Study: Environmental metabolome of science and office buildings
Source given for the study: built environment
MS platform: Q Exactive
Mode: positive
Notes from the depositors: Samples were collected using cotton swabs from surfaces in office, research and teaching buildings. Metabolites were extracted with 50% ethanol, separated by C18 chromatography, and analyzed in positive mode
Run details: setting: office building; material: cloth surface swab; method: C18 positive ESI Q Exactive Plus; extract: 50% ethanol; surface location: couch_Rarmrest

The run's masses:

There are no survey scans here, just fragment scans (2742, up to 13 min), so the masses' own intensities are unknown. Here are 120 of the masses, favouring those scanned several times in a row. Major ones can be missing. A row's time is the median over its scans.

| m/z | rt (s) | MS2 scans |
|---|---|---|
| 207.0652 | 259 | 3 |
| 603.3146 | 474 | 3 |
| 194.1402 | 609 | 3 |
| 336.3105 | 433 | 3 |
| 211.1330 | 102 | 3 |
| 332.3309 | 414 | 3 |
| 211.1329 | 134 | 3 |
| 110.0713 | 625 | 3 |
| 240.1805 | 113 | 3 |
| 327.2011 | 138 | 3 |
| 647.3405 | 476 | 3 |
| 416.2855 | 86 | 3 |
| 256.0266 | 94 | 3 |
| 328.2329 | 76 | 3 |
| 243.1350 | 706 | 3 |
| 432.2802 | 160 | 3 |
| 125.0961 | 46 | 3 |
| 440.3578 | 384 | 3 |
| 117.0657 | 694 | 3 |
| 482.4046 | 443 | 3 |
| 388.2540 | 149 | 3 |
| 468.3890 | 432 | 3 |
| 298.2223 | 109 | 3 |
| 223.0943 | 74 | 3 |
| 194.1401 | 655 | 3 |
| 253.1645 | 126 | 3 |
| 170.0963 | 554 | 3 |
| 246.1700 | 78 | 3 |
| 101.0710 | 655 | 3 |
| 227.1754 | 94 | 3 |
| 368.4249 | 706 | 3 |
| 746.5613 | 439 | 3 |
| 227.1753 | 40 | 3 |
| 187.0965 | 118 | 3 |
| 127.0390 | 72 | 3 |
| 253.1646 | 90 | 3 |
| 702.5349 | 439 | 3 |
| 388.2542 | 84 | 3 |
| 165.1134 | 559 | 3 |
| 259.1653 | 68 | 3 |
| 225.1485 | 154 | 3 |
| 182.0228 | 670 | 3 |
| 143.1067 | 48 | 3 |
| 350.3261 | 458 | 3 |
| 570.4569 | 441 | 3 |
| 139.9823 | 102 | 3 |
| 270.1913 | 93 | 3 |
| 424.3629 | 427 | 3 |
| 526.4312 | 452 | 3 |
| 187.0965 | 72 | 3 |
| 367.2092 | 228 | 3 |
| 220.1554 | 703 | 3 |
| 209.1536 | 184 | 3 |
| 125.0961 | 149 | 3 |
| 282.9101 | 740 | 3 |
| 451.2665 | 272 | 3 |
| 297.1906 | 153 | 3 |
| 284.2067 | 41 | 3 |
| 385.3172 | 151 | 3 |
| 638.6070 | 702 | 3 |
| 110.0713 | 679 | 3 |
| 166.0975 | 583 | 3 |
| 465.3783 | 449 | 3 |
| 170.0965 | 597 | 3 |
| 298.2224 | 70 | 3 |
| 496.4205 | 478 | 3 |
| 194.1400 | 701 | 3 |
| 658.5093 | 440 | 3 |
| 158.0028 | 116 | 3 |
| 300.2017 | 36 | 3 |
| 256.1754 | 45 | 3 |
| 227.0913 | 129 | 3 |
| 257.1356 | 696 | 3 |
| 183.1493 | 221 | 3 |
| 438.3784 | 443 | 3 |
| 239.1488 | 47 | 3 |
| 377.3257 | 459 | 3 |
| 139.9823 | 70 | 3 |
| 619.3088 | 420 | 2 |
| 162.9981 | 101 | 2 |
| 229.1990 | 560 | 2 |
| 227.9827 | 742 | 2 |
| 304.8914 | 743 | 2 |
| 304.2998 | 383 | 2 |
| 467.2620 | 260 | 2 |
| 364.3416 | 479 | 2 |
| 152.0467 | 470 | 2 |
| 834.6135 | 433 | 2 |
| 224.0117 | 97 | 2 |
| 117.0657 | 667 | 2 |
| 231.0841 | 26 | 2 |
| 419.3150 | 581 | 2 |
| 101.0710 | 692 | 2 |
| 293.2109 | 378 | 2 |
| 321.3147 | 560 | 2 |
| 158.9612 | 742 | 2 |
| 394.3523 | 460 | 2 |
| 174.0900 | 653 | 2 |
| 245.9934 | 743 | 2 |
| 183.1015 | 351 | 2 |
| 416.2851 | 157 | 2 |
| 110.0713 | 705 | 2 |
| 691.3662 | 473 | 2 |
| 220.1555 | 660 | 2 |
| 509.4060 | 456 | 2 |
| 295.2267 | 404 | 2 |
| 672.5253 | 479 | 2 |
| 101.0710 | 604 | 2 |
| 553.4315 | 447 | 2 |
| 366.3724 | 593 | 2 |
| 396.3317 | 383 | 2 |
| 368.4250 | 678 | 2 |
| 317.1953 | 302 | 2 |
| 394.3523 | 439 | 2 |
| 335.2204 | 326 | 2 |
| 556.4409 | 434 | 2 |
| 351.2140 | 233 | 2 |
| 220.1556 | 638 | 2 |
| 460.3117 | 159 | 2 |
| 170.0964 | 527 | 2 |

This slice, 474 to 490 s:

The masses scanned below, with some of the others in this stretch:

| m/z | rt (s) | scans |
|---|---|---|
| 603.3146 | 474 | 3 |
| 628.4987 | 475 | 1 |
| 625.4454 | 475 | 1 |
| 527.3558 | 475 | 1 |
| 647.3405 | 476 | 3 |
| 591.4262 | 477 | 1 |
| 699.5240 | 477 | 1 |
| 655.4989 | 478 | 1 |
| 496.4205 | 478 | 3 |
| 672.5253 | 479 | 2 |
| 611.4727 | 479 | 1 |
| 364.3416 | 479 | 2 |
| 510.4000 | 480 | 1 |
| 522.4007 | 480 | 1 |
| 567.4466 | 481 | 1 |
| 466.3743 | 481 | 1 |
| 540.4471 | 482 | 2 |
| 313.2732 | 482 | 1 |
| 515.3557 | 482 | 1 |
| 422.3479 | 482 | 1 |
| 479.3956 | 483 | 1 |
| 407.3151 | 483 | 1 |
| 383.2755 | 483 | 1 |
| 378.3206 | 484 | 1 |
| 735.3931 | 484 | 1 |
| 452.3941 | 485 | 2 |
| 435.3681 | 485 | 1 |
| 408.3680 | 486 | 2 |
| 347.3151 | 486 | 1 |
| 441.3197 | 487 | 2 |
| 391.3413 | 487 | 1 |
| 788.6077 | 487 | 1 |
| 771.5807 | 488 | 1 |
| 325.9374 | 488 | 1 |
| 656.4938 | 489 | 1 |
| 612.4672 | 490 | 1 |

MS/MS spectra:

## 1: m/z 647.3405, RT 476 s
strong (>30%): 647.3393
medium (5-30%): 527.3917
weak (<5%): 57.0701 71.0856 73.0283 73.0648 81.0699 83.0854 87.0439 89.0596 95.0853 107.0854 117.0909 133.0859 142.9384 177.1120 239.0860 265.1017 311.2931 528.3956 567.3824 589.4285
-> Small ions: 133.0859 C6H13O3+, 95.0853 C7H11+, 89.0596 C4H9O2+, 87.0439 C4H7O2+, 81.0699 C6H9+, 73.0648 C4H9O+, 73.0283 C3H5O2+, 71.0856 C5H11+, 57.0701 C4H9+. Often a marker: 133.0859 (polyethylene glycol unit), 89.0596 (polyethylene glycol unit); isomers are possible.

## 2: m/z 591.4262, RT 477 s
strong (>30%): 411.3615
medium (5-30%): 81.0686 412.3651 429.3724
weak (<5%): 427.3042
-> Tentatively CCC(CCC(C)C1CCC2C3C(=O)C=C4CC(OC5OC(CO)C(O)C(O)C5O)CCC4(C)C3CCC12C)C(C)C or a related isomer (C35H58O7, [M+H]+). Confidence 0.66. Likely class: Steroids and steroid derivatives.
Peaks:
- 411.3615 C29H47O+
- 429.3724 C29H49O2+

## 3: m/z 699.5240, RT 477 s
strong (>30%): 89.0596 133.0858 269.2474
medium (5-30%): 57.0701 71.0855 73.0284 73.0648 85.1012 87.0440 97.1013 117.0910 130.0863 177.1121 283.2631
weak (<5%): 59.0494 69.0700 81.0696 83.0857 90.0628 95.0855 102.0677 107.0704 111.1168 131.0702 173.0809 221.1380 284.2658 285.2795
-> Tentatively CCCCCCCCCCCCCCOCCOCCOCCOCCOCCOCCOCCOCCOCCOCCOCCO or a related isomer (C36H74O12, [M+H]+). Confidence 0.51. Likely class: Organooxygen compounds.
Peaks:
- 57.0701 C4H9+
- 71.0855 C5H11+
- 73.0284 C3H5O2+
- 73.0648 C4H9O+
- 85.1012 C6H13+
- 87.0440 C4H7O2+
- 89.0596 C4H9O2+
- 97.1013 C7H13+
- 117.0910 C6H13O2+
- 133.0858 C6H13O3+
- 177.1121 C8H17O4+
- 269.2474 C17H33O2+
- 283.2631 C18H35O2+

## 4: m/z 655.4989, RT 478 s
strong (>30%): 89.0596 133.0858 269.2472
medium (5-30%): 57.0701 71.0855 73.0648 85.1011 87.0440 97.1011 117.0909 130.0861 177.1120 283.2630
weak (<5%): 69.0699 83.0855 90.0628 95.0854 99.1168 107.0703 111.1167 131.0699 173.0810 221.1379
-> Tentatively CCCCCCCCCCCCCCOCCOCCOCCOCCOCCOCCOCCOCCOCCOCCO or a related isomer (C34H70O11, [M+H]+). Confidence 0.66. Likely class: Organooxygen compounds.
Peaks:
- 57.0701 C4H9+
- 69.0699 C5H9+
- 71.0855 C5H11+
- 73.0648 C4H9O+
- 83.0855 C6H11+
- 85.1011 C6H13+
- 87.0440 C4H7O2+
- 89.0596 C4H9O2+
- 97.1011 C7H13+
- 117.0909 C6H13O2+
- 133.0858 C6H13O3+
- 177.1120 C8H17O4+
- 269.2472 C17H33O2+
- 283.2630 C18H35O2+

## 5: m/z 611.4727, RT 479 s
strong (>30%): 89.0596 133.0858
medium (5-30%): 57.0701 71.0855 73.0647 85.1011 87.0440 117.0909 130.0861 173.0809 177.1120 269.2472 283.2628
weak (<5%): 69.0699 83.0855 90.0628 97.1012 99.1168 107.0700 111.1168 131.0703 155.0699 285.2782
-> Tentatively CCCCCCCCCCCCCCOCCOCCOCCOCCOCCOCCOCCOCCOCCO or a related isomer (C32H66O10, [M+H]+). Confidence 0.54. Likely class: Organooxygen compounds.
Peaks:
- 57.0701 C4H9+
- 69.0699 C5H9+
- 71.0855 C5H11+
- 73.0647 C4H9O+
- 83.0855 C6H11+
- 85.1011 C6H13+
- 87.0440 C4H7O2+
- 89.0596 C4H9O2+
- 97.1012 C7H13+
- 117.0909 C6H13O2+
- 133.0858 C6H13O3+
- 173.0809 C8H13O4+
- 177.1120 C8H17O4+
- 269.2472 C17H33O2+
- 283.2628 C18H35O2+

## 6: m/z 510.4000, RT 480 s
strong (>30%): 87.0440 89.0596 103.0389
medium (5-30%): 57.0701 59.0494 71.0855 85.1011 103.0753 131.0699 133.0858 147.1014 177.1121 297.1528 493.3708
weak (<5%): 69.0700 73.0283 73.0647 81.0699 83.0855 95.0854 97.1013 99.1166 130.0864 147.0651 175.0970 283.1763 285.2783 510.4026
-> C26H56NO8+; most likely C26H52O8 as [M+NH4]+. No structure assigned. Confidence 0.73.
Peaks:
- 57.0701 C4H9+
- 59.0494 C3H7O+
- 71.0855 C5H11+
- 73.0283 C3H5O2+
- 83.0855 C6H11+
- 85.1011 C6H13+
- 87.0440 C4H7O2+
- 89.0596 C4H9O2+
- 97.1013 C7H13+
- 103.0389 C4H7O3+
- 103.0753 C5H11O2+
- 131.0699 C6H11O3+
- 133.0858 C6H13O3+
- 147.1014 C7H15O3+
- 177.1121 C8H17O4+
- 510.4026 precursor
Candidates for C26H52O8 [M+NH4]+, with the chance of each:
- 26% CCCCCCCCCCCCCCOCCOCCOCCOCCOCCOCC(=O)O
- 74% something else

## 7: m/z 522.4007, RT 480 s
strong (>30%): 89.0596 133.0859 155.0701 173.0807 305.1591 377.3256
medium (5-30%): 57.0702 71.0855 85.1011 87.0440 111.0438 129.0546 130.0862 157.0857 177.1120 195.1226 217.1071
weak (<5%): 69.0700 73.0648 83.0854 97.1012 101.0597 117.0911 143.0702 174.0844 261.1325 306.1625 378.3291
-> Candidate ion formulas, none certain: C27H56NO8+, score 0.44. Small ions: 173.0807 C8H13O4+, 157.0857 C8H13O3+, 155.0701 C8H11O3+, 133.0859 C6H13O3+, 130.0862 C6H12NO2+, 129.0546 C6H9O3+, 111.0438 C6H7O2+, 89.0596 C4H9O2+, 87.0440 C4H7O2+, 85.1011 C6H13+, 71.0855 C5H11+, 57.0702 C4H9+. Often a marker: 133.0859 (polyethylene glycol unit), 89.0596 (polyethylene glycol unit); isomers are possible.

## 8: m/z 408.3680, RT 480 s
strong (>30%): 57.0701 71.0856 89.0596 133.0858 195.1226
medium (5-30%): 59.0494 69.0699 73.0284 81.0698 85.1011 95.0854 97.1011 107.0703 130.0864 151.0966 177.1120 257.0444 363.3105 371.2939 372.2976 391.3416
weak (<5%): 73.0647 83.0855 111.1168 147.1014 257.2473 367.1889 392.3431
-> Tentatively 2-[2-[2-(2-tetradecoxyethoxy)ethoxy]ethoxy]ethanol, CCCCCCCCCCCCCCOCCOCCOCCOCCO or a related isomer (C22H46O5, [M+NH4]+). Confidence 0.67.
Peaks:
- 57.0701 C4H9+
- 59.0494 C3H7O+
- 69.0699 C5H9+
- 71.0856 C5H11+
- 73.0284 C3H5O2+
- 81.0698 C6H9+
- 83.0855 C6H11+
- 85.1011 C6H13+
- 95.0854 C7H11+
- 97.1011 C7H13+
- 107.0703 C4H11O3+
- 151.0966 C6H15O4+
- 195.1226 C8H19O5+
- 363.3105 C20H43O5+ (loss of C2H7N)
- 391.3416 C22H47O5+ (loss of NH3)

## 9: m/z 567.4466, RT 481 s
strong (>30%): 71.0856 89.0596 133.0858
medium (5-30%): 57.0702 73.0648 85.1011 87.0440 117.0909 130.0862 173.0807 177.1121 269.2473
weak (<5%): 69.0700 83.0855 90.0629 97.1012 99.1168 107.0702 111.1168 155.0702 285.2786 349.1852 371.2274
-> Tentatively CCCCCCCCCCCCCCOCCOCCOCCOCCOCCOCCOCCOCCO or a related isomer (C30H62O9, [M+H]+). Confidence 0.50. Likely class: Organooxygen compounds.
Peaks:
- 57.0702 C4H9+
- 71.0856 C5H11+
- 73.0648 C4H9O+
- 83.0855 C6H11+
- 85.1011 C6H13+
- 87.0440 C4H7O2+
- 89.0596 C4H9O2+
- 97.1012 C7H13+
- 117.0909 C6H13O2+
- 133.0858 C6H13O3+
- 173.0807 C8H13O4+
- 177.1121 C8H17O4+
- 269.2473 C17H33O2+

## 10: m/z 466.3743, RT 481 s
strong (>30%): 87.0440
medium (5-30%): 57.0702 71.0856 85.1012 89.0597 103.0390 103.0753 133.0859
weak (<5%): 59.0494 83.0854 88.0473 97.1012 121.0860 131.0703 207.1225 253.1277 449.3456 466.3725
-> Tentative composition C24H52NO7+. Confidence 0.64.
Peaks:
- 57.0702 C4H9+
- 59.0494 C3H7O+
- 71.0856 C5H11+
- 85.1012 C6H13+
- 87.0440 C4H7O2+
- 103.0390 C4H7O3+
- 103.0753 C5H11O2+
- 466.3725 precursor
Candidates for C24H48O7 [M+NH4]+, with the chance of each:
- 26% CCCCCCCCCCCCCCOCCOCCOCCOCCOCC(=O)O
- 5% CCCCCCCCCCCCOCCOCCOCCOCCOCCOC(C)=O
- 69% something else

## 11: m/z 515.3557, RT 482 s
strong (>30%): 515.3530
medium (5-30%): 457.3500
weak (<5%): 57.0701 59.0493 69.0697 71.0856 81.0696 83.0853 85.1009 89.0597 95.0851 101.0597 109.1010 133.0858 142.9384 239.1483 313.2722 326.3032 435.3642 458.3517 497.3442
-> Appears at about the same time as scan 6, and the two masses fit one molecule, C26H52O8, as [M+NH4]+ there and [M+Na]+ here. That would make the ion C26H52NaO8+.
Peaks:
- 57.0701 C4H9+
- 59.0493 C3H7O+
- 69.0697 C5H9+
- 71.0856 C5H11+
- 81.0696 C6H9+
- 83.0853 C6H11+
- 85.1009 C6H13+
- 89.0597 C4H9O2+
- 95.0851 C7H11+
- 101.0597 C5H9O2+
- 109.1010 C8H13+
- 133.0858 C6H13O3+
- 239.1483 C10H23O6+
- 457.3500 C24H50NaO6+ (loss of C2H2O2)
- 497.3442 C26H50NaO7+ (loss of H2O)
- 515.3530 precursor

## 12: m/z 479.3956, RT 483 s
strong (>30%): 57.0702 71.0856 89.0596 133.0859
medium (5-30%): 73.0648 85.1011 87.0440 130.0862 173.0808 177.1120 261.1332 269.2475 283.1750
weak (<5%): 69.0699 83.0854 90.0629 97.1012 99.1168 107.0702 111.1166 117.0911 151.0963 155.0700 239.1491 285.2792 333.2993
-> Tentatively 3,6,9,12,15,18-Hexaoxadotriacontan-1-ol, CCCCCCCCCCCCCCOCCOCCOCCOCCOCCOCCO or a related isomer (C26H54O7, [M+H]+). Confidence 0.65. Likely class: Organooxygen compounds.
Peaks:
- 57.0702 C4H9+
- 71.0856 C5H11+
- 73.0648 C4H9O+
- 85.1011 C6H13+
- 87.0440 C4H7O2+
- 97.1012 C7H13+
- 151.0963 C6H15O4+
- 173.0808 C8H13O4+
- 283.1750 C12H27O7+

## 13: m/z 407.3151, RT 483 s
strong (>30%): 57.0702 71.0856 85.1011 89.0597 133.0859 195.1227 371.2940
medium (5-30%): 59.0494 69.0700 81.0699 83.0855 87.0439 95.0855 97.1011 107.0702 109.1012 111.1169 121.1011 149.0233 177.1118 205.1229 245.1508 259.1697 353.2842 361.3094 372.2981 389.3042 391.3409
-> C25H43O4+; most likely C25H42O4 as [M+H]+. No structure assigned. Confidence 0.75.
Peaks:
- 57.0702 C4H9+
- 59.0494 C3H7O+
- 69.0700 C5H9+
- 71.0856 C5H11+
- 81.0699 C6H9+
- 83.0855 C6H11+
- 85.1011 C6H13+
- 87.0439 C4H7O2+
- 95.0855 C7H11+
- 97.1011 C7H13+
- 107.0702 C4H11O3+
- 109.1012 C8H13+
- 111.1169 C8H15+
- 121.1011 C9H13+
- 149.0233 C8H5O3+
- 205.1229 C13H17O2+
- 353.2842 C25H37O+ (loss of 3 H2O)
- 361.3094 C24H41O2+ (loss of CH2O2)
- 371.2940 C25H39O2+ (loss of 2 H2O)
- 389.3042 C25H41O3+ (loss of H2O)

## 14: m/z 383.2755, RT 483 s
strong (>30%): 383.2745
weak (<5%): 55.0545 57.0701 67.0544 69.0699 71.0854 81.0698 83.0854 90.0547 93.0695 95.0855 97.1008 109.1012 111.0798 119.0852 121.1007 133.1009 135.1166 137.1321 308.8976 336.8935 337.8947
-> Candidate ion formulas, none certain: C17H39N2O7+, score 0.16. Small ions: 137.1321 C10H17+, 135.1166 C10H15+, 133.1009 C10H13+, 121.1007 C9H13+, 119.0852 C9H11+, 109.1012 C8H13+, 97.1008 C7H13+, 95.0855 C7H11+, 93.0695 C7H9+, 90.0547 C3H8NO2+, 83.0854 C6H11+, 81.0698 C6H9+, 71.0854 C5H11+, 69.0699 C5H9+, 67.0544 C5H7+, 57.0701 C4H9+, 55.0545 C4H7+.

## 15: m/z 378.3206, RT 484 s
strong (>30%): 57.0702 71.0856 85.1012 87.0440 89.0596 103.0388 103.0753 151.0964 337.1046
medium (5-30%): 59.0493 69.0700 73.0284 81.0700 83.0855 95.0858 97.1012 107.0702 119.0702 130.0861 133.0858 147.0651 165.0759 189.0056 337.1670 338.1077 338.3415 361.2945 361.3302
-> C20H44NO5+; most likely C20H40O5 as [M+NH4]+. No structure assigned. Confidence 0.78.
Peaks:
- 57.0702 C4H9+
- 59.0493 C3H7O+
- 69.0700 C5H9+
- 71.0856 C5H11+
- 73.0284 C3H5O2+
- 81.0700 C6H9+
- 83.0855 C6H11+
- 85.1012 C6H13+
- 87.0440 C4H7O2+
- 95.0858 C7H11+
- 97.1012 C7H13+
- 103.0388 C4H7O3+
- 103.0753 C5H11O2+
- 107.0702 C4H11O3+
- 119.0702 C5H11O3+
- 147.0651 C6H11O4+
- 151.0964 C6H15O4+
- 165.0759 C6H13O5+
- 361.2945 C20H41O5+ (loss of NH3)

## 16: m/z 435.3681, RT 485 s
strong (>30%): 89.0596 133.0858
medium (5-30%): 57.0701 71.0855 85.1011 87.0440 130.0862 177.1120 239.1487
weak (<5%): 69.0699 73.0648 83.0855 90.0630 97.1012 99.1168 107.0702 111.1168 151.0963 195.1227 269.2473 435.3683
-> Tentatively CCCCCCCCCCCCCCOCCOCCOCCOCCOCCO or a related isomer (C24H50O6, [M+H]+). Confidence 0.54. Likely class: Organooxygen compounds.
Peaks:
- 57.0701 C4H9+
- 71.0855 C5H11+
- 73.0648 C4H9O+
- 85.1011 C6H13+
- 87.0440 C4H7O2+
- 97.1012 C7H13+
- 107.0702 C4H11O3+
- 151.0963 C6H15O4+
- 239.1487 C10H23O6+
- 435.3683 precursor

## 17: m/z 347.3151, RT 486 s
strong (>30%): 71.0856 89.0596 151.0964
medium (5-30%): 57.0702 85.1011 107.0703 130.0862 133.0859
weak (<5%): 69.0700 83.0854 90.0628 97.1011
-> [M+H]+ of C20H42O4; probably 2-[2-(2-tetradecoxyethoxy)ethoxy]ethanol, CCCCCCCCCCCCCCOCCOCCOCCO or a near isomer. Confidence 0.71.
Peaks:
- 57.0702 C4H9+
- 71.0856 C5H11+
- 85.1011 C6H13+
- 107.0703 C4H11O3+
- 151.0964 C6H15O4+

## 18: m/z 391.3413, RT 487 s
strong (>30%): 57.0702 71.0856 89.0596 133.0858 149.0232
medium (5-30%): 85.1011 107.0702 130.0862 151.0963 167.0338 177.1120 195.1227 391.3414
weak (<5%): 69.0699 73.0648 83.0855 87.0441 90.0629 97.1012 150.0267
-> Appears at about the same time as scan 8, and together they fit one molecule, C22H46O5, as [M+NH4]+ there and [M+H]+ here. Tentatively 2-[2-[2-(2-tetradecoxyethoxy)ethoxy]ethoxy]ethanol, CCCCCCCCCCCCCCOCCOCCOCCOCCO or a related isomer (C22H46O5, [M+H]+). Confidence 0.64. Likely class: Organooxygen compounds.
Peaks:
- 57.0702 C4H9+
- 71.0856 C5H11+
- 85.1011 C6H13+
- 107.0702 C4H11O3+
- 151.0963 C6H15O4+
- 195.1227 C8H19O5+
- 391.3414 precursor

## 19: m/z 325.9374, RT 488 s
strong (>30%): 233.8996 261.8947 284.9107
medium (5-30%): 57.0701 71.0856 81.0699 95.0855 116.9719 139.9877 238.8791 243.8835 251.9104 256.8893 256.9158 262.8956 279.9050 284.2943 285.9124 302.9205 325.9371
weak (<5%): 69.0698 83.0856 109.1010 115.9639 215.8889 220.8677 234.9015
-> Reads as inorganic or metal-containing ion. Confidence 0.80.

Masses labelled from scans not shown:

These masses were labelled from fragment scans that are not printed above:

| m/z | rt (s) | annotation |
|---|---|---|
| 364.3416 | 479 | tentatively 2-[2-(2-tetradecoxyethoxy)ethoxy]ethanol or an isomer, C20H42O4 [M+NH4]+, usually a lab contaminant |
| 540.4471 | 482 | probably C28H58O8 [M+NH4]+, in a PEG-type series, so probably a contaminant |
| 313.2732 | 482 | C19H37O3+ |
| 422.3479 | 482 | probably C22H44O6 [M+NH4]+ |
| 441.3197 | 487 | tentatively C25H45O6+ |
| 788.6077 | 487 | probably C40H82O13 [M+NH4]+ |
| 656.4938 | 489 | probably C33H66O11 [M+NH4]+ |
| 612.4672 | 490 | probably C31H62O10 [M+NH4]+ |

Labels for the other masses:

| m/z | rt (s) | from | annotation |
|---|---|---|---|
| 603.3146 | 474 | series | likely an ethoxylated polymer, one of a series 44.026 Da apart in neutral mass |
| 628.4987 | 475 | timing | probably [M+NH4]+ of the molecule that gives 611.4727 (tentatively CCCCCCCCCCCCCCOCCOCCOCCOCCOCCOCCOCCOCCOCCO or an isomer), usually a lab contaminant |
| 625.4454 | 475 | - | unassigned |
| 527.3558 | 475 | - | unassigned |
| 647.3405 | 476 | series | likely an ethoxylated polymer, one of a series 44.026 Da apart in neutral mass |
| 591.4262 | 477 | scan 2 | tentatively CCC(CCC(C)C1CCC2C3C(=O)C=C4CC(OC5OC(CO)C(O)C(O)C5O)CCC4(C)C3CCC12C)C(C)C or an isomer, C35H58O7 [M+H]+ |
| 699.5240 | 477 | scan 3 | tentatively CCCCCCCCCCCCCCOCCOCCOCCOCCOCCOCCOCCOCCOCCOCCOCCO or an isomer, C36H74O12 [M+H]+, usually a lab contaminant |
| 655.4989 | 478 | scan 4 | tentatively CCCCCCCCCCCCCCOCCOCCOCCOCCOCCOCCOCCOCCOCCOCCO or an isomer, C34H70O11 [M+H]+, usually a lab contaminant |
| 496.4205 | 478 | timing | probably [M+NH4]+ of the molecule that gives 479.3956 (tentatively 3,6,9,12,15,18-Hexaoxadotriacontan-1-ol or an isomer), usually a lab contaminant |
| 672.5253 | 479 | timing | probably [M+NH4]+ of the molecule that gives 655.4989 (C34H70O11), usually a lab contaminant |
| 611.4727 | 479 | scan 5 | tentatively CCCCCCCCCCCCCCOCCOCCOCCOCCOCCOCCOCCOCCOCCO or an isomer, C32H66O10 [M+H]+, usually a lab contaminant |
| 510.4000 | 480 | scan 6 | probably C26H52O8 [M+NH4]+ |
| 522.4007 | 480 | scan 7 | unassigned |
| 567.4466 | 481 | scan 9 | tentatively CCCCCCCCCCCCCCOCCOCCOCCOCCOCCOCCOCCOCCO or an isomer, C30H62O9 [M+H]+, usually a lab contaminant |
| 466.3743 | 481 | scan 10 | tentatively C24H52NO7+ |
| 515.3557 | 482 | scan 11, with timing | probably [M+Na]+ of the molecule that gives 510.4000 (C26H52O8) |
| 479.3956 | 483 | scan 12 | tentatively 3,6,9,12,15,18-Hexaoxadotriacontan-1-ol or an isomer, C26H54O7 [M+H]+, usually a lab contaminant |
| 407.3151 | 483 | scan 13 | probably C25H42O4 [M+H]+ |
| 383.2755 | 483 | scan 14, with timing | probably [M+Na]+ of the molecule that gives 378.3206 (C20H40O5) |
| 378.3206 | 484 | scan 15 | probably C20H40O5 [M+NH4]+ |
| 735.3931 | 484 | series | likely an ethoxylated polymer, one of a series 44.026 Da apart in neutral mass |
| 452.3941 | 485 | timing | probably [M+NH4]+ of the molecule that gives 435.3681 (tentatively CCCCCCCCCCCCCCOCCOCCOCCOCCOCCO or an isomer), usually a lab contaminant |
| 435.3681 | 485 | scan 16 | tentatively CCCCCCCCCCCCCCOCCOCCOCCOCCOCCO or an isomer, C24H50O6 [M+H]+, usually a lab contaminant |
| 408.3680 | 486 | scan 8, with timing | probably [M+NH4]+ of the molecule that gives 391.3413 (C22H46O5), usually a lab contaminant |
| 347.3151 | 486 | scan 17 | likely 2-[2-(2-tetradecoxyethoxy)ethoxy]ethanol or an isomer, C20H42O4 [M+H]+, usually a lab contaminant |
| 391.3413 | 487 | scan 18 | tentatively 2-[2-[2-(2-tetradecoxyethoxy)ethoxy]ethoxy]ethanol or an isomer, C22H46O5 [M+H]+, usually a lab contaminant |
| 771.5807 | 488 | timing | probably [M+H]+ of the molecule that gives 788.6077 (C40H82O13) |
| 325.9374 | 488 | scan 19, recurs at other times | probably an inorganic or metal-containing ion (perhaps background, or a peak's tail) |

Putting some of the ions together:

- At 478 s, 2 masses probably come from one molecule, tentatively CCCCCCCCCCCCCCOCCOCCOCCOCCOCCOCCOCCOCCOCCOCCO or an isomer (C34H70O11), usually a lab contaminant: 655.4989 [M+H]+ and 672.5253 [M+NH4]+.
- At 479 s, 2 masses probably come from one molecule, tentatively CCCCCCCCCCCCCCOCCOCCOCCOCCOCCOCCOCCOCCOCCO or an isomer (C32H66O10), usually a lab contaminant: 611.4727 [M+H]+ and 628.4987 [M+NH4]+.
- At 480 s, 2 masses probably come from one molecule, C26H52O8: 510.4000 [M+NH4]+ and 515.3557 [M+Na]+.
- At 483 s, 2 masses probably come from one molecule, tentatively 3,6,9,12,15,18-Hexaoxadotriacontan-1-ol or an isomer (C26H54O7), usually a lab contaminant: 479.3956 [M+H]+ and 496.4205 [M+NH4]+.
- At 484 s, 2 masses probably come from one molecule, C20H40O5: 378.3206 [M+NH4]+ and 383.2755 [M+Na]+.
- At 485 s, 2 masses probably come from one molecule, tentatively CCCCCCCCCCCCCCOCCOCCOCCOCCOCCO or an isomer (C24H50O6), usually a lab contaminant: 435.3681 [M+H]+ and 452.3941 [M+NH4]+.
- At 487 s, 2 masses probably come from one molecule, tentatively 2-[2-[2-(2-tetradecoxyethoxy)ethoxy]ethoxy]ethanol or an isomer (C22H46O5), usually a lab contaminant: 391.3413 [M+H]+ and 408.3680 [M+NH4]+.
- At 487 s, 2 masses probably come from one molecule, C40H82O13: 788.6077 [M+NH4]+ and 771.5807 [M+H]+.